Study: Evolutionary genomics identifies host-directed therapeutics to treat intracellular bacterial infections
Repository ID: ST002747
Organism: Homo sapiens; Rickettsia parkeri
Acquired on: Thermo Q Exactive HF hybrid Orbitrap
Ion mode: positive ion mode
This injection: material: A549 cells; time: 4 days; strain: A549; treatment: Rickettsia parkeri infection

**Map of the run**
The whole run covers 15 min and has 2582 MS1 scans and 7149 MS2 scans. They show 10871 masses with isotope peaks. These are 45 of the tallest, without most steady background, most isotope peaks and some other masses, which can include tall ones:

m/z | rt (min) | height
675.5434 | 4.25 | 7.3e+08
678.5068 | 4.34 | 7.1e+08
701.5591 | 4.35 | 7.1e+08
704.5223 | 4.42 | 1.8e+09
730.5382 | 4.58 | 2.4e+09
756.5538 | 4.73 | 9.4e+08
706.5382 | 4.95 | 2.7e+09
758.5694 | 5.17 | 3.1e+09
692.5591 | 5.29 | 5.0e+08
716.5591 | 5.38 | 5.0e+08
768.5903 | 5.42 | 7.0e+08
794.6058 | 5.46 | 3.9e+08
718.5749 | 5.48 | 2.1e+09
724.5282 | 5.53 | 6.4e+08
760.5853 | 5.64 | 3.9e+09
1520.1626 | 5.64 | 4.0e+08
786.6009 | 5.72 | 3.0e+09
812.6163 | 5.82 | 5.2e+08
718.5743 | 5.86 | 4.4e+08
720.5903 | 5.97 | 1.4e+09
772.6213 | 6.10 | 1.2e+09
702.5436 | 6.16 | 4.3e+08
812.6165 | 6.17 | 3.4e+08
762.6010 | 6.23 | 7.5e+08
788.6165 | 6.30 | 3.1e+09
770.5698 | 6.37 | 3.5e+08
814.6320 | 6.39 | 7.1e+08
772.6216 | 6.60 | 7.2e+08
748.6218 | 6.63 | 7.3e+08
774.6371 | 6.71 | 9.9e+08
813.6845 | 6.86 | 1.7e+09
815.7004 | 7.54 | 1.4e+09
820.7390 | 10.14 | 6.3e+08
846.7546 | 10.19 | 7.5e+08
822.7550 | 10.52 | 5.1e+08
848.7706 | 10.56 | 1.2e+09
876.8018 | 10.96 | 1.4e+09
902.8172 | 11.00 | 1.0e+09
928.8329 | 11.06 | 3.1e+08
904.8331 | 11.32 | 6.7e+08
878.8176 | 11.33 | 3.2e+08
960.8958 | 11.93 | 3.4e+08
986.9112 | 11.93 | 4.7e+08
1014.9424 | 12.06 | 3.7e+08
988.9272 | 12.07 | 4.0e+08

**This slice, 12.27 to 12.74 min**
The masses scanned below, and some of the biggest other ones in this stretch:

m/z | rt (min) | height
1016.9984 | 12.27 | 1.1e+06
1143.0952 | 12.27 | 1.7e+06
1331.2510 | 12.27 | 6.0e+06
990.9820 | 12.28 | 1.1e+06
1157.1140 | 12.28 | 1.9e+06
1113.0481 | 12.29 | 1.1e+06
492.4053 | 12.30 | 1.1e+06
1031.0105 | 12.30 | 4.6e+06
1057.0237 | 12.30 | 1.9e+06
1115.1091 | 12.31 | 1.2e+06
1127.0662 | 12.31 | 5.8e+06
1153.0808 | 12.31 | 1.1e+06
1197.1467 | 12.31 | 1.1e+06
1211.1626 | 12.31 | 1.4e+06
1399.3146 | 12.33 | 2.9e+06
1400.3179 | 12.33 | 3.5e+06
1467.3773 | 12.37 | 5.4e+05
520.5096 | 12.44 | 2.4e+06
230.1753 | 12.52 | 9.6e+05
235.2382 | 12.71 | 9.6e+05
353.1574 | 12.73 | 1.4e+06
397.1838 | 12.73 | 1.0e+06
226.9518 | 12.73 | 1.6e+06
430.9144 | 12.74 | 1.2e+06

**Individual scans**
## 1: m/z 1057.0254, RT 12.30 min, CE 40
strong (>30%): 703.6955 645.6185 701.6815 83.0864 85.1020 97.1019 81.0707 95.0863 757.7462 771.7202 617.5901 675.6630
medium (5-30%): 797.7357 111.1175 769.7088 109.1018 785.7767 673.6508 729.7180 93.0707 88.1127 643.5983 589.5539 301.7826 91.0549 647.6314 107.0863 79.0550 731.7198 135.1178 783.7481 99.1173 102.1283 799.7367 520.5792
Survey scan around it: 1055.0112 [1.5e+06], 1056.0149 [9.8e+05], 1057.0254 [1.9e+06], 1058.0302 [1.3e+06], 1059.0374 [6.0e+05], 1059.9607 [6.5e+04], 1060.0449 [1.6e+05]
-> Ion formula probably C69H134NO5+. (p = 0.74).
Annotated peaks: m/z 757.7462 C51H97O3+ | m/z 729.7180 C49H93O3+ | m/z 617.5901 C41H77O3+ | m/z 135.1178 C10H15+ | m/z 111.1175 C8H15+ | m/z 109.1018 C8H13+ | m/z 107.0863 C8H11+ | m/z 99.1173 C7H15+ | m/z 97.1019 C7H13+ | m/z 95.0863 C7H11+ | m/z 93.0707 C7H9+ | m/z 91.0549 C7H7+ | m/z 85.1020 C6H13+ | m/z 83.0864 C6H11+ | m/z 81.0707 C6H9+ | m/z 79.0550 C6H7+

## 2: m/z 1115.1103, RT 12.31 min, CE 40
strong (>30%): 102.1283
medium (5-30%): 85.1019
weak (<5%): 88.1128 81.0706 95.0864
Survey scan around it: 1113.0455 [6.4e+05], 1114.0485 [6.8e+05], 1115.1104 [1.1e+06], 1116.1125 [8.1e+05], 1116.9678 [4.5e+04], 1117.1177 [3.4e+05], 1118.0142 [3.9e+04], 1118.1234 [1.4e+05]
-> Fragments with one fitting formula: 102.1283 C6H16N+, 85.1019 C6H13+. Formula: undetermined. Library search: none.

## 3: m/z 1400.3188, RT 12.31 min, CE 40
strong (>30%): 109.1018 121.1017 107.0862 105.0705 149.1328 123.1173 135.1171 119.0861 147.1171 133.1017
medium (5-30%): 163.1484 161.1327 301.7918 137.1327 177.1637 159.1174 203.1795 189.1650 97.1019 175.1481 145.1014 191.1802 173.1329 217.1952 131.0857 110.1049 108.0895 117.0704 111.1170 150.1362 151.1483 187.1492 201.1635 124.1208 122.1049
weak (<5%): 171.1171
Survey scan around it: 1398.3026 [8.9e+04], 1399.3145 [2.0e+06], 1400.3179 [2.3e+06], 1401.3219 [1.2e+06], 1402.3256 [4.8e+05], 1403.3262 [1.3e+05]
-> Fragments with one fitting formula: 159.1174 C12H15+, 133.1017 C10H13+, 123.1173 C9H15+, 121.1017 C9H13+, 119.0861 C9H11+, 117.0704 C9H9+, 109.1018 C8H13+, 107.0862 C8H11+, 105.0705 C8H9+, 97.1019 C7H13+. Formula: undetermined. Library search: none.

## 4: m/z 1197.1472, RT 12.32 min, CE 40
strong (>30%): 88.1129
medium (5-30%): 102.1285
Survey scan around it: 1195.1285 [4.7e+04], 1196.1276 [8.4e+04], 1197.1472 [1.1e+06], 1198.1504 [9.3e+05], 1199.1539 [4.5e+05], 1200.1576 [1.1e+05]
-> Fragments with one fitting formula: 102.1285 C6H16N+, 88.1129 C5H14N+. Formula: undetermined. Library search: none.

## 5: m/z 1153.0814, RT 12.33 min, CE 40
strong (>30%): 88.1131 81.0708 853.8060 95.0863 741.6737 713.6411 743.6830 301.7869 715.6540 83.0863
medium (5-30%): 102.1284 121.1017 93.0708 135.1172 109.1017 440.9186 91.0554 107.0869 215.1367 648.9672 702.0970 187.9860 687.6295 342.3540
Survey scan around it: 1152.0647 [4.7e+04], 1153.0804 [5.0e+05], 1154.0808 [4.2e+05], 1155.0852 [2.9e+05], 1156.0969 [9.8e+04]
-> Fragments with one fitting formula: 135.1172 C10H15+, 121.1017 C9H13+, 109.1017 C8H13+, 102.1284 C6H16N+, 95.0863 C7H11+, 93.0708 C7H9+, 88.1131 C5H14N+, 83.0863 C6H11+, 81.0708 C6H9+. Formula: undetermined. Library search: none.

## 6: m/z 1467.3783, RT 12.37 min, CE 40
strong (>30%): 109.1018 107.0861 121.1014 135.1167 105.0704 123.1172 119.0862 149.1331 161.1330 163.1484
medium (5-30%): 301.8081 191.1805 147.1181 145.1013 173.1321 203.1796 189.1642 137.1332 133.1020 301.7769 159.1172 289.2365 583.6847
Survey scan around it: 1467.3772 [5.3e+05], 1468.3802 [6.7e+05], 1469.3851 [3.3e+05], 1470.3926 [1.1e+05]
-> Fragments with one fitting formula: 161.1330 C12H17+, 149.1331 C11H17+, 147.1181 C11H15+, 137.1332 C10H17+, 133.1020 C10H13+, 123.1172 C9H15+, 119.0862 C9H11+, 109.1018 C8H13+, 107.0861 C8H11+, 105.0704 C8H9+. Formula: undetermined. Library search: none.

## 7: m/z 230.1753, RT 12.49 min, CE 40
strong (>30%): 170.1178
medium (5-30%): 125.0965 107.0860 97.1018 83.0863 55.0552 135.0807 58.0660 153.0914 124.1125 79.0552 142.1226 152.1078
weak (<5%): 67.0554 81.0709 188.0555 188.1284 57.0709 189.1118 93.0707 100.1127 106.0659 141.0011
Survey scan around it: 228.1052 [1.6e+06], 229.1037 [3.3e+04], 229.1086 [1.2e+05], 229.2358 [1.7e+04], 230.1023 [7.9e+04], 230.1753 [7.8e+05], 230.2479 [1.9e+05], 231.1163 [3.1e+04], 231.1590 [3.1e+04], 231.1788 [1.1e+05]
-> Likely formula C12H23NO3 ([M+H]+, ion C12H24NO3+). (p = 0.78). Class: Fatty Acyls.
Annotated peaks: m/z 170.1178 C9H16NO2+ (C3H8O lost) | m/z 153.0914 C9H13O2+ | m/z 152.1078 C9H14NO+ | m/z 142.1226 C8H16NO+ (C4H8O2 lost) | m/z 135.0807 C9H11O+ | m/z 125.0965 C8H13O+ | m/z 124.1125 C8H14N+ | m/z 107.0860 C8H11+ | m/z 97.1018 C7H13+ | m/z 83.0863 C6H11+ | m/z 79.0552 C6H7+ | m/z 67.0554 C5H7+ | m/z 58.0660 C3H8N+ | m/z 55.0552 C4H7+

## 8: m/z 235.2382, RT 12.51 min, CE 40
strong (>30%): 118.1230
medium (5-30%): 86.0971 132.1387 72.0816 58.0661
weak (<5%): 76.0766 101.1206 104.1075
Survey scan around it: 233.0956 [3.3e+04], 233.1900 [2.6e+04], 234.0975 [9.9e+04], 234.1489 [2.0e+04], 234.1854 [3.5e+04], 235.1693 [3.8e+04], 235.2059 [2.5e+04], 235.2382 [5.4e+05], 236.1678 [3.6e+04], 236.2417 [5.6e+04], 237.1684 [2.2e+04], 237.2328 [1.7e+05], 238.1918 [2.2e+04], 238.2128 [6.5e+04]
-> Ion formula probably C12H31N2O2+. A better scan would help confirm this. (p = 0.80).
Annotated peaks: m/z 132.1387 C7H18NO+ | m/z 118.1230 C6H16NO+ | m/z 86.0971 C5H12N+ | m/z 76.0766 C3H10NO+ | m/z 72.0816 C4H10N+ | m/z 58.0661 C3H8N+

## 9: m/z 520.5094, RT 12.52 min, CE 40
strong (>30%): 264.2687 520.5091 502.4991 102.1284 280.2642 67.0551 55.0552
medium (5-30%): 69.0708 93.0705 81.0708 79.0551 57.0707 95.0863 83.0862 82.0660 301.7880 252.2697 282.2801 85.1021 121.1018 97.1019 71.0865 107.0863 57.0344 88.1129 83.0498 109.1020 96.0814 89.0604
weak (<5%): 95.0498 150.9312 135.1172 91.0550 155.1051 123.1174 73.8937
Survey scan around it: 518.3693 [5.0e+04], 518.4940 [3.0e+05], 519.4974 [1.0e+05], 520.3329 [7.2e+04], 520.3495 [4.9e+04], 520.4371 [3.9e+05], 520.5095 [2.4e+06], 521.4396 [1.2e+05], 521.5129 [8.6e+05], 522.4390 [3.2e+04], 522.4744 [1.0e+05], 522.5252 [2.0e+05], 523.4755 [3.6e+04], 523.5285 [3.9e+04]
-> The ion is C34H66NO2+. (p = 0.99).
Annotated peaks: m/z 520.5091 C34H66NO2+ precursor | m/z 282.2801 C18H36NO+ | m/z 252.2697 C17H34N+ | m/z 135.1172 C10H15+ | m/z 121.1018 C9H13+ | m/z 109.1020 C8H13+ | m/z 107.0863 C8H11+ | m/z 102.1284 C6H16N+ | m/z 97.1019 C7H13+ | m/z 96.0814 C6H10N+ | m/z 95.0863 C7H11+ | m/z 95.0498 C6H7O+ | m/z 93.0705 C7H9+ | m/z 91.0550 C7H7+ | m/z 88.1129 C5H14N+ | m/z 85.1021 C6H13+ | m/z 83.0862 C6H11+ | m/z 83.0498 C5H7O+ | m/z 82.0660 C5H8N+ | m/z 81.0708 C6H9+ | m/z 79.0551 C6H7+ | m/z 71.0865 C5H11+ | m/z 69.0708 C5H9+ | m/z 67.0551 C5H7+ | m/z 57.0707 C4H9+ | m/z 57.0344 C3H5O+ | m/z 55.0552 C4H7+

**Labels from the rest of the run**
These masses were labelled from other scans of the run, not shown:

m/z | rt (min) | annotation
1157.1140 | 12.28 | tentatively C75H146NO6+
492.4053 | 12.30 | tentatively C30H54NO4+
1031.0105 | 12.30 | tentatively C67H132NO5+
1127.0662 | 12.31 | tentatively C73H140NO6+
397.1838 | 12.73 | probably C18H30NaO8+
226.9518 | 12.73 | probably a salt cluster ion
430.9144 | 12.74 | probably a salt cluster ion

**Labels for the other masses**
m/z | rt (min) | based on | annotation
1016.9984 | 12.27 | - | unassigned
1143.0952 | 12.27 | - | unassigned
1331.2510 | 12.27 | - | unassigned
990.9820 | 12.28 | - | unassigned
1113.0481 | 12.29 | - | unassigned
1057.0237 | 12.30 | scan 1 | tentatively C69H134NO5+
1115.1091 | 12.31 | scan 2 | unassigned
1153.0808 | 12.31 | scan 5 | unassigned
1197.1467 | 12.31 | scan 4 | unassigned
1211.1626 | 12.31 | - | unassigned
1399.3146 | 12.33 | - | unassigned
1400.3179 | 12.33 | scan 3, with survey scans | probably an isotope peak of 1399.3146
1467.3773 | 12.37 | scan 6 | unassigned
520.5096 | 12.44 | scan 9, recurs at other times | C34H66NO2+ (perhaps background, or a peak's tail)
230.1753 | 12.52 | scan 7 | probably C12H23NO3 [M+H]+
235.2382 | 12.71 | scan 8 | tentatively C12H31N2O2+
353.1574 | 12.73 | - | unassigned